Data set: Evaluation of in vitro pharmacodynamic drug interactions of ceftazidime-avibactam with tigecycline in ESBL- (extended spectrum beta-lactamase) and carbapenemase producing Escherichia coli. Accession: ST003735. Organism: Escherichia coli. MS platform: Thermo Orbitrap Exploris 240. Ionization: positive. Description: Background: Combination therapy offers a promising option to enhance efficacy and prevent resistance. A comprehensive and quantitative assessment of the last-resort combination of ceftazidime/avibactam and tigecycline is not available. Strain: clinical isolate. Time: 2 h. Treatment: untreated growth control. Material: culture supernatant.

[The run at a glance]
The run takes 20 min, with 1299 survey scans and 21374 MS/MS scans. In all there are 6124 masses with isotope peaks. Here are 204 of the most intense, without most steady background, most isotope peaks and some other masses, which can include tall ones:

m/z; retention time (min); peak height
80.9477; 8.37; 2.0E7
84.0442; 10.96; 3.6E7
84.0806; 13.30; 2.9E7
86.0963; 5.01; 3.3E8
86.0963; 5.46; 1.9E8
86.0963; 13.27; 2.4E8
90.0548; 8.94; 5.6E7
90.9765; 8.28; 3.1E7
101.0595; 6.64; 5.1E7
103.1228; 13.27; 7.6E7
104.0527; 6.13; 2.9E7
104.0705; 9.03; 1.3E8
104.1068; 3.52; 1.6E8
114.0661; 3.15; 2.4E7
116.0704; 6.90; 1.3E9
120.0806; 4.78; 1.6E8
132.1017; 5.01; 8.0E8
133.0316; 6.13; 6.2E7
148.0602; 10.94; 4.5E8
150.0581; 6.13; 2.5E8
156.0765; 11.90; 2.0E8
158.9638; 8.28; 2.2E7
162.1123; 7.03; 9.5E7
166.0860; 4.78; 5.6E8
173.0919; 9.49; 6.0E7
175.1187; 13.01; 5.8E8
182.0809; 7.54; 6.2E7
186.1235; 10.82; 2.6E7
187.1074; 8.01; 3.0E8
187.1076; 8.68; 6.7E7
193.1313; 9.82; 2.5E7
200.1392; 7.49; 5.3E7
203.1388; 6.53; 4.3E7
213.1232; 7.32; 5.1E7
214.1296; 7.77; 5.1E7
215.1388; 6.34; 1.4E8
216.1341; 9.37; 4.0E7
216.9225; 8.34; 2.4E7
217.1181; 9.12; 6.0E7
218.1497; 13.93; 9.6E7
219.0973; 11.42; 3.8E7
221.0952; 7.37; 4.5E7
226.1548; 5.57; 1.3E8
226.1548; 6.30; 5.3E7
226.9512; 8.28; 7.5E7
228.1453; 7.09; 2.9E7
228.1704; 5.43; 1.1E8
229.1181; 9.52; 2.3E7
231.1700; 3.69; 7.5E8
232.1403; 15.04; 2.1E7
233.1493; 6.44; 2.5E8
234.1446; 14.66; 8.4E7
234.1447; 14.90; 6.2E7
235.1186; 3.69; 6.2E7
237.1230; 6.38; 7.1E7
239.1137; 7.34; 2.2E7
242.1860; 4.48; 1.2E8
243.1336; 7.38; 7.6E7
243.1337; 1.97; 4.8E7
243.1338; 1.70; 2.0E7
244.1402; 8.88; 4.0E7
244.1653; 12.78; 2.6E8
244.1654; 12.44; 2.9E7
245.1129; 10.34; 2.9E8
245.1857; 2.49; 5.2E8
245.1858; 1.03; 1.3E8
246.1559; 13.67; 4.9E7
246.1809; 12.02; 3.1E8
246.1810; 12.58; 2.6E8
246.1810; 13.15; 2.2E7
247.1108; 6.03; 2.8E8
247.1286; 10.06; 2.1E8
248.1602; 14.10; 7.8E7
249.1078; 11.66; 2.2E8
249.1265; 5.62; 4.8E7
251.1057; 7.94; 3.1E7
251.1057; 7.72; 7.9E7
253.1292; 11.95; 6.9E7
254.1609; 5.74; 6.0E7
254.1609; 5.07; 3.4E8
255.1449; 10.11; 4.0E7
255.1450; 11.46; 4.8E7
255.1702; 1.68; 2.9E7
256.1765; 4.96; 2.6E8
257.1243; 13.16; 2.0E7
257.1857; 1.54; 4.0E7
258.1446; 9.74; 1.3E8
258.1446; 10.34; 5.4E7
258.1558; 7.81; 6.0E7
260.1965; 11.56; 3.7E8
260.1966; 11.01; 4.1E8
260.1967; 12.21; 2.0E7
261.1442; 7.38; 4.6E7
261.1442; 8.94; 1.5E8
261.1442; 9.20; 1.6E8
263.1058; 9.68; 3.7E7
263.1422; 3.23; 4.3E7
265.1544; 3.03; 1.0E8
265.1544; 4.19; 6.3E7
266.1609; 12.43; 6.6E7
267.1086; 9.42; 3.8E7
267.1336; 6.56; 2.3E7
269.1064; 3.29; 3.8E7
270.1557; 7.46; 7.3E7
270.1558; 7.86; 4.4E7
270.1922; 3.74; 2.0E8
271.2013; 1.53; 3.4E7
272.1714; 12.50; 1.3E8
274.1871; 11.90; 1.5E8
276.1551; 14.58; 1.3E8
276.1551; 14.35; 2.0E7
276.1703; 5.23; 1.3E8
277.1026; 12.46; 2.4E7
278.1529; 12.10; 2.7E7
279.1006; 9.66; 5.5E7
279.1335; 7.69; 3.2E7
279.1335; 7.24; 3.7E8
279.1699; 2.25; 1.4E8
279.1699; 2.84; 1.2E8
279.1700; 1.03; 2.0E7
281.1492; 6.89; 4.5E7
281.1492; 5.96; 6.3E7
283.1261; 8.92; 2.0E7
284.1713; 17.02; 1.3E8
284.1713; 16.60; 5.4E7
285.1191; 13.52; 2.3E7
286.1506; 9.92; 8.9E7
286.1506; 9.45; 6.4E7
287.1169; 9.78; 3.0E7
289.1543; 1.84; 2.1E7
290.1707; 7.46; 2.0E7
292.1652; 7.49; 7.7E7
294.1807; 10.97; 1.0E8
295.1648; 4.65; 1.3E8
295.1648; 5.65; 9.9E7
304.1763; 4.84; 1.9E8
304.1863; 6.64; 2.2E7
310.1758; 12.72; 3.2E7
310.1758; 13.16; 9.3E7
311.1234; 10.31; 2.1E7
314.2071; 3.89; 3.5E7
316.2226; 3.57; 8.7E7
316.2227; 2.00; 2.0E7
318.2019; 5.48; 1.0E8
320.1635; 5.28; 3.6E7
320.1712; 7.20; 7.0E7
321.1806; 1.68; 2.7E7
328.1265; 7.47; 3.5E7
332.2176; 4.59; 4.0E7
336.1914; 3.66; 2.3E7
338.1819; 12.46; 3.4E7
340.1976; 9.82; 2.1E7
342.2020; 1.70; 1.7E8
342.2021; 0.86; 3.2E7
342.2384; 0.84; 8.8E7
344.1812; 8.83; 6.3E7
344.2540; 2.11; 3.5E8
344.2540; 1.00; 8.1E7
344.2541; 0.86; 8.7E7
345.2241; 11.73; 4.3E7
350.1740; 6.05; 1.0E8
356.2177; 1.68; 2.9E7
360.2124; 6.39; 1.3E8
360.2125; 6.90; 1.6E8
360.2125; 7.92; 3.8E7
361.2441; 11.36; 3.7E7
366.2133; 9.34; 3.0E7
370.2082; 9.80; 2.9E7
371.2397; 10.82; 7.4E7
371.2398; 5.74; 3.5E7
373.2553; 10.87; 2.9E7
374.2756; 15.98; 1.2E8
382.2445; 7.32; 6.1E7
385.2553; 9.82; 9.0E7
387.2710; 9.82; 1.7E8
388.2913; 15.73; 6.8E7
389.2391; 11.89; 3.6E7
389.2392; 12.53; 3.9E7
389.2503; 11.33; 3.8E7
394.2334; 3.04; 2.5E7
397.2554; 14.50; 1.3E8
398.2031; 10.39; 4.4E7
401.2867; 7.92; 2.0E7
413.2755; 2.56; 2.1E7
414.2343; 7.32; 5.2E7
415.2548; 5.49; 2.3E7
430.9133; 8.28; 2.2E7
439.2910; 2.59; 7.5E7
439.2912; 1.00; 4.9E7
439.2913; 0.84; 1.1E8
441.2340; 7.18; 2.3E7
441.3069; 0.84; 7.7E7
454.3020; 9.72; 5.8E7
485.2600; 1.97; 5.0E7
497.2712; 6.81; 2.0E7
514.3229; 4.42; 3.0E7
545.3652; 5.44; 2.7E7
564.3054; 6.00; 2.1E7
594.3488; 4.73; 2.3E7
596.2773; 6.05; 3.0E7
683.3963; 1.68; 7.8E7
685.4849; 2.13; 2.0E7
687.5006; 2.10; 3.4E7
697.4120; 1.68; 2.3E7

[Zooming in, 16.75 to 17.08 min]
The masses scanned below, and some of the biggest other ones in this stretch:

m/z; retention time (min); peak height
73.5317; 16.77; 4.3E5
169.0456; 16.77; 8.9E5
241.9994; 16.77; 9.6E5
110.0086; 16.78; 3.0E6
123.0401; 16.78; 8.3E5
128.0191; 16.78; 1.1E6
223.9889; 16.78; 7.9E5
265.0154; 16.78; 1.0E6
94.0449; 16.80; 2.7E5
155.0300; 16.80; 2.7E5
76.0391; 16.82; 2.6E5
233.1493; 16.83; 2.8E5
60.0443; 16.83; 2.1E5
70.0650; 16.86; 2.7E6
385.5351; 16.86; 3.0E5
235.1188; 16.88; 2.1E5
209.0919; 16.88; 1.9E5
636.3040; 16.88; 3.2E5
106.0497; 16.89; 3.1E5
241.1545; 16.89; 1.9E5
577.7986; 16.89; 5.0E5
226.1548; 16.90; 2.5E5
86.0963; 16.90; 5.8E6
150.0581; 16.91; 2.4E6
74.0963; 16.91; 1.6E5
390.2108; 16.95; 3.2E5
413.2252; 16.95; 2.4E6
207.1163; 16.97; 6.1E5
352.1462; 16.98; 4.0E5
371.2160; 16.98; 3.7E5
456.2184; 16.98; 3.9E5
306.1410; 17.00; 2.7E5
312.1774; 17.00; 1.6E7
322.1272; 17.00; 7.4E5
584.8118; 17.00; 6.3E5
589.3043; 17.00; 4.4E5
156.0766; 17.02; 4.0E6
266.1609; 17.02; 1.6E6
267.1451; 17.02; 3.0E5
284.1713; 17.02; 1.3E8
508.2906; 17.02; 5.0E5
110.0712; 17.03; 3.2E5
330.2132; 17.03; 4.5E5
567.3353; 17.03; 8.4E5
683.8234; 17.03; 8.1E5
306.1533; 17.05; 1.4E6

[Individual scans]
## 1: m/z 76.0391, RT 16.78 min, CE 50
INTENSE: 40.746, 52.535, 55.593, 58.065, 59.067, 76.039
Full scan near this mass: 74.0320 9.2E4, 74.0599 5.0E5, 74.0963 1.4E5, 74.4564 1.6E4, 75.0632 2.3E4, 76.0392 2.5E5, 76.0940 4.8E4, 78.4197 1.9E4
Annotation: Ion formula probably C2H6NO2+. Much of the strong signal is not assigned to this ion.

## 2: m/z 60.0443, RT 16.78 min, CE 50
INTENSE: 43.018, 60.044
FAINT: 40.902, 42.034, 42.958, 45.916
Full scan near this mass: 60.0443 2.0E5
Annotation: The ion is C2H6NO+. Estimated probability 1.00.
Peak formulas, by exact mass: 42.034 = C2H4N+ loss of H2O; 43.018 = C2H3O+ loss of NH3; 60.044 = C2H6NO+ precursor

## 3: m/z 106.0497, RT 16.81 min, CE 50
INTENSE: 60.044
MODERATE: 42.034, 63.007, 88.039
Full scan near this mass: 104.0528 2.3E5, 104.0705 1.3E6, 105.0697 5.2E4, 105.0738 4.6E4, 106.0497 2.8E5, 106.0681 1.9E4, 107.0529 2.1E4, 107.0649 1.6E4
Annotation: [M+H]+ of C3H7NO3; best candidate, uncertain: SERINE, NC(CO)C(=O)O. Estimated probability 0.50. Class: Carboxylic acids and derivatives.
Chance of each structure for C3H7NO3 [M+H]+: SERINE, NC(CO)C(=O)O (0.50); none of these (0.50)
Peak formulas, by exact mass: 42.034 = C2H4N+ loss of CH2O2 + H2O; 60.044 = C2H6NO+ loss of CH2O2; 88.039 = C3H6NO2+ loss of H2O

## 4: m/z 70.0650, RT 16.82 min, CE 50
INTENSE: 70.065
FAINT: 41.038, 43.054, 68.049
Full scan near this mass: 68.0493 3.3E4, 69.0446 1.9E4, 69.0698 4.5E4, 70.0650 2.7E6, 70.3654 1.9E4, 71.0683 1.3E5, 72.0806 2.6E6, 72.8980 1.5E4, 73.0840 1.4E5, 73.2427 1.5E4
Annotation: The ion is C4H8N+. Estimated probability 0.99.
Peak formulas, by exact mass: 41.038 = C3H5+ loss of CH3N; 43.054 = C3H7+ loss of HCN; 70.065 = C4H8N+ precursor

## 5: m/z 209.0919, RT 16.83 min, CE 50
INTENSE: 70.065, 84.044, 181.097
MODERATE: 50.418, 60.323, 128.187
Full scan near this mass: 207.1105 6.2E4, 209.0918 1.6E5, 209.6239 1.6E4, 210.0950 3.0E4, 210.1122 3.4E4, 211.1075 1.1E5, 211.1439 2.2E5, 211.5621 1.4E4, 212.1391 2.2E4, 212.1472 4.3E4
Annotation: The ion is C10H13N2O3+. Estimated probability 1.00. Class: Carboxylic acids and derivatives.
Chance of each structure: 1,7-diazatricyclo[7.3.0.03,7]dodecane-2,6,8-trione, O=C1C2CCC(=O)N2C(=O)C2CCCN12 as [M+H]+ (0.21); Cyclo(Pro-Glu), O=C(O)CCC1NC(=O)C2CCCN2C1=O as [M+H-H2O]+ (0.10); PyroGlu-Pro, O=C1CCC(C(=O)N2CCCC2C(=O)O)N1 as [M+H-H2O]+ (0.06); none of these (0.63)
Peak formulas, by exact mass: 70.065 = C4H8N+ loss of C6H5NO3; 84.044 = C4H6NO+ loss of C6H7NO2; 181.097 = C9H13N2O2+ loss of CO

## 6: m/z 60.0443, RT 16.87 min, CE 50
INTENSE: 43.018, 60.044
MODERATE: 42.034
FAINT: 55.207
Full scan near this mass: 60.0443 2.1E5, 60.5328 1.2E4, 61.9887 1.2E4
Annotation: Tentatively Acetamide, CC(N)=O or a related isomer (C2H5NO, [M+H]+). Estimated probability 0.52. Class: Carboximidic acids and derivatives.
Chance of each structure for C2H5NO [M+H]+: Acetamide, CC(N)=O (0.48); none of these (0.52)
Peak formulas, by exact mass: 42.034 = C2H4N+ loss of H2O; 43.018 = C2H3O+ loss of NH3; 60.044 = C2H6NO+ precursor

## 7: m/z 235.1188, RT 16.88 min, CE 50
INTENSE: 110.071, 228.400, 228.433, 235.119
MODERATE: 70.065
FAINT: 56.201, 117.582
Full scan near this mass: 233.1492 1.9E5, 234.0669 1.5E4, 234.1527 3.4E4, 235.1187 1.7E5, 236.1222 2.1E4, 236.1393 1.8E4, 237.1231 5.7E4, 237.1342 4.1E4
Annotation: The ion is C11H15N4O2+. Much of the strong signal is not assigned to this ion.

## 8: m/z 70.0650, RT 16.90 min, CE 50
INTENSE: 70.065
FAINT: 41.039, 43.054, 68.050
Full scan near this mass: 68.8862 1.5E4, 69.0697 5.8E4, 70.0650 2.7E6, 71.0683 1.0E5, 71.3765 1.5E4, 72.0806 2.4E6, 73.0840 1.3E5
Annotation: The ion is C4H8N+. Estimated probability 0.99.
Peak formulas, by exact mass: 41.039 = C3H5+ loss of CH3N; 43.054 = C3H7+ loss of HCN; 70.065 = C4H8N+ precursor

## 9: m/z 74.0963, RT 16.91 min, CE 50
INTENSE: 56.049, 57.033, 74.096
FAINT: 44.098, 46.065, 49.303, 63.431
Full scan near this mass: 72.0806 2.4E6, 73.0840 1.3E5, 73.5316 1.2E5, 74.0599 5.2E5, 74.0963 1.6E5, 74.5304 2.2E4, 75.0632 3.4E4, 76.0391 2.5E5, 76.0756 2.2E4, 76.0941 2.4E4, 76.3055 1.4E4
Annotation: Ion formula probably C4H12N+. The spectrum may be mixed.

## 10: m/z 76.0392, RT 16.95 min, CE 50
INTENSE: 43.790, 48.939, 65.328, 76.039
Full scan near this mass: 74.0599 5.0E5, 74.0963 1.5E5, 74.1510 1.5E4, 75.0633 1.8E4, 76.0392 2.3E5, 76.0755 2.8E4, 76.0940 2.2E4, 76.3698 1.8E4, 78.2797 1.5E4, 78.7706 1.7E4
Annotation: Ion formula probably C2H6NO2+. This scan alone may not settle the call. Much of the strong signal is not assigned to this ion.

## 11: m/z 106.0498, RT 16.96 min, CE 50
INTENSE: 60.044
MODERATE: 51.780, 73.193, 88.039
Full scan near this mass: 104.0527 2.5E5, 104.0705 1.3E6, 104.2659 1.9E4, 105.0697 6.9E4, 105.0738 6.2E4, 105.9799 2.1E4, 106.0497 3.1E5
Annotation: C3H8NO3+; most likely C3H7NO3 as [M+H]+. No structure assigned. Estimated probability 1.00. Class: Carboxylic acids and derivatives.
Chance of each structure for C3H7NO3 [M+H]+: SERINE, NC(CO)C(=O)O (0.46); none of these (0.54)
Peak formulas, by exact mass: 60.044 = C2H6NO+ loss of CH2O2; 88.039 = C3H6NO2+ loss of H2O

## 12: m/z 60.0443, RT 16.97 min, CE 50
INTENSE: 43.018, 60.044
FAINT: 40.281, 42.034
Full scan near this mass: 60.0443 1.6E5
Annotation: Tentatively Acetamide, CC(N)=O or a related isomer (C2H5NO, [M+H]+). Estimated probability 0.52. Class: Carboximidic acids and derivatives.
Chance of each structure for C2H5NO [M+H]+: Acetamide, CC(N)=O (0.48); none of these (0.52)
Peak formulas, by exact mass: 42.034 = C2H4N+ loss of H2O; 43.018 = C2H3O+ loss of NH3; 60.044 = C2H6NO+ precursor

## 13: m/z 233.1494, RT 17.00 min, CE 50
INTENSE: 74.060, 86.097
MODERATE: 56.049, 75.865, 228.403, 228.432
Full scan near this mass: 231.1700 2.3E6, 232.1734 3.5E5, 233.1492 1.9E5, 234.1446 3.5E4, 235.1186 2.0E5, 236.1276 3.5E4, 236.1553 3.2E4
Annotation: C10H21N2O4+; most likely C10H20N2O4 as [M+H]+. No structure assigned. Estimated probability 0.99. Class: Carboxylic acids and derivatives.
Chance of each structure for C10H20N2O4 [M+H]+: Threonylleucine, CC(C)CC(NC(=O)C(N)C(C)O)C(=O)O (0.11); Thr-Ile, CCC(C)C(NC(=O)C(N)C(C)O)C(=O)O (0.05); none of these (0.84)
Peak formulas, by exact mass: 56.049 = C3H6N+ loss of C7H15NO4; 74.060 = C3H8NO+ loss of C7H13NO3; 86.097 = C5H12N+ loss of C5H9NO4

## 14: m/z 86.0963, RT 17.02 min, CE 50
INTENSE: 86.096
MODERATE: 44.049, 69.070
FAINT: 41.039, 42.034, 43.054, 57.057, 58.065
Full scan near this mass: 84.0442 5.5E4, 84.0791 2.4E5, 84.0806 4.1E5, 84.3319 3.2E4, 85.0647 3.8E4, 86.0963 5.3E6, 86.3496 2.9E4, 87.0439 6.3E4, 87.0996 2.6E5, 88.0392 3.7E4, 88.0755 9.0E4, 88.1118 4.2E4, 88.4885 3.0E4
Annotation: The ion is C5H12N+. Estimated probability 1.00.
Peak formulas, by exact mass: 41.039 = C3H5+ loss of C2H7N; 42.034 = C2H4N+ loss of C3H8; 43.054 = C3H7+ loss of C2H5N; 44.049 = C2H6N+ loss of C3H6; 69.070 = C5H9+ loss of NH3; 86.096 = C5H12N+ precursor

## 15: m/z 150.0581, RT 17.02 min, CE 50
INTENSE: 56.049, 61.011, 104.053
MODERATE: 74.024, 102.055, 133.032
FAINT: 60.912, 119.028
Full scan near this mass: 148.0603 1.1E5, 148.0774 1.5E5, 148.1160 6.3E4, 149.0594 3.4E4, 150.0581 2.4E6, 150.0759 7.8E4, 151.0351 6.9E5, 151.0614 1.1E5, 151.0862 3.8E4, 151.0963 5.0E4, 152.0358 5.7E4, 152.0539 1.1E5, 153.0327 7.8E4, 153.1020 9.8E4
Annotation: [M+H]+ of Methionine (C5H11NO2S); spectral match. CSCCC(N)C(=O)O. Belongs to Organic acids and derivatives > Carboxylic acids and derivatives.
Peak formulas, by exact mass: 56.049 = C3H6N+ loss of C2H6O2S; 61.011 = C2H5S+ loss of C3H7NO2; 102.055 = C4H8NO2+ loss of CH4S; 104.053 = C4H10NS+ loss of CH2O2; 133.032 = C5H9O2S+ loss of NH3

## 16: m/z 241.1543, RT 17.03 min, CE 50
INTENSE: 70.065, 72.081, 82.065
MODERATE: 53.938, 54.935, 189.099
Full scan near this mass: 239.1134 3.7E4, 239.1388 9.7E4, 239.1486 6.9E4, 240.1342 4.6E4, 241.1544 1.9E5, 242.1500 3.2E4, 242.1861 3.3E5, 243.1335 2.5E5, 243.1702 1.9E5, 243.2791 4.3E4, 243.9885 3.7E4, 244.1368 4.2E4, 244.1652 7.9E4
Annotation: The ion is C12H21N2O3+. Estimated probability 0.99.
Peak formulas, by exact mass: 70.065 = C4H8N+ loss of C8H13NO3; 72.081 = C4H10N+ loss of C8H11NO3; 82.065 = C5H8N+ loss of C7H13NO3

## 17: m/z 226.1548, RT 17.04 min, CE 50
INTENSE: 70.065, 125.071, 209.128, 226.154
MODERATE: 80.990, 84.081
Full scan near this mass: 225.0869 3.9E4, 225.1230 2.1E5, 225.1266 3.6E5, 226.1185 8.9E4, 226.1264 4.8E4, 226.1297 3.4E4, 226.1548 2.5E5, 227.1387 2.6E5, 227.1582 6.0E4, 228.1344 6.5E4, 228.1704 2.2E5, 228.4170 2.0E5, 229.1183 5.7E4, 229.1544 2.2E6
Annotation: C11H20N3O2+; most likely C11H19N3O2 as [M+H]+. No structure assigned. Estimated probability 0.81. Class: Carboxylic acids and derivatives.
Peak formulas, by exact mass: 70.065 = C4H8N+ loss of C7H12N2O2; 84.081 = C5H10N+ loss of C6H10N2O2; 125.071 = C6H9N2O+ loss of C5H11NO; 209.128 = C11H17N2O2+ loss of NH3; 226.154 = C11H20N3O2+ precursor

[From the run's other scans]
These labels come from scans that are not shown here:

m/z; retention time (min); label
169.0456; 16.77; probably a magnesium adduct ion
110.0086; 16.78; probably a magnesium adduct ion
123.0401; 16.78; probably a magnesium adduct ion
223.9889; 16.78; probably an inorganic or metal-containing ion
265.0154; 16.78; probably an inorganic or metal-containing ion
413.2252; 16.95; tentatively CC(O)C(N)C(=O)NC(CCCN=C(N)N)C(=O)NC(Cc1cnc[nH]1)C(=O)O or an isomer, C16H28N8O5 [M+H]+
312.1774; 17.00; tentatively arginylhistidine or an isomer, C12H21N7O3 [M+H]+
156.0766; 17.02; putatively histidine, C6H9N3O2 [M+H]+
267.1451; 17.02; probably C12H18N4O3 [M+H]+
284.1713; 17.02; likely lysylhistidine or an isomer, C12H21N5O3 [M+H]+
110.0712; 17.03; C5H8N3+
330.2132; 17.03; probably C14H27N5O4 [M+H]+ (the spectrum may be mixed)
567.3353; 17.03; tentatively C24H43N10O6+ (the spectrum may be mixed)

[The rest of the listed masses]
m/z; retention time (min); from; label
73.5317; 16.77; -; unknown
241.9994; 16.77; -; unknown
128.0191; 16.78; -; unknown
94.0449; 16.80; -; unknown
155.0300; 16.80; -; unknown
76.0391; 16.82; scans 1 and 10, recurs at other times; tentatively C2H6NO2+ (the spectrum may be mixed) (perhaps background, or a peak's tail)
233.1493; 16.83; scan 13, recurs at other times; probably C10H20N2O4 [M+H]+ (perhaps background, or a peak's tail)
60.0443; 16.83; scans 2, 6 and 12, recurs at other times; tentatively Acetamide or an isomer, C2H5NO [M+H]+ (perhaps background, or a peak's tail)
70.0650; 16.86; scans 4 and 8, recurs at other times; C4H8N+ (perhaps background, or a peak's tail)
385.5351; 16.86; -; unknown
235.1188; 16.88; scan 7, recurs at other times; probably C11H15N4O2+ (the spectrum may be mixed) (perhaps background, or a peak's tail)
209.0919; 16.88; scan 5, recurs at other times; C10H13N2O3+ (perhaps background, or a peak's tail)
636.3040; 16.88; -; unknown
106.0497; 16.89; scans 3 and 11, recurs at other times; tentatively SERINE, C3H7NO3 [M+H]+ (perhaps background, or a peak's tail)
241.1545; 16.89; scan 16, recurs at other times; C12H21N2O3+ (perhaps background, or a peak's tail)
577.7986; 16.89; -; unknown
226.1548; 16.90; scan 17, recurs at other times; probably C11H19N3O2 [M+H]+ (perhaps background, or a peak's tail)
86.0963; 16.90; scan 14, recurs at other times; C5H12N+ (perhaps background, or a peak's tail)
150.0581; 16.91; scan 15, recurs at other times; putatively Methionine, C5H11NO2S [M+H]+ (perhaps background, or a peak's tail)
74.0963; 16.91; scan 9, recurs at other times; tentatively C4H12N+ (the spectrum may be mixed) (perhaps background, or a peak's tail)
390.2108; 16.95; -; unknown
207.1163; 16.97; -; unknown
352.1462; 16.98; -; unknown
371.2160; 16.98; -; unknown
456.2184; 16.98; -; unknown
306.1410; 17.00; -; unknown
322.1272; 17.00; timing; probably [M+K]+ of the molecule that gives 284.1713 (likely lysylhistidine or an isomer)
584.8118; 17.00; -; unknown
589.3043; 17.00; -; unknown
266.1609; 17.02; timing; probably [M+H-H2O]+ of the molecule that gives 284.1713 (likely lysylhistidine or an isomer)
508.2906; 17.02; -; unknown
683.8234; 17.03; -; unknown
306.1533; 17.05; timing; probably [M+Na]+ of the molecule that gives 284.1713 (likely lysylhistidine or an isomer)

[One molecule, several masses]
- At 17.02 min, 4 masses probably come from one molecule, likely lysylhistidine or an isomer (C12H21N5O3): 284.1713 [M+H]+, 306.1533 [M+Na]+, 322.1272 [M+K]+ and 266.1609 [M+H-H2O]+.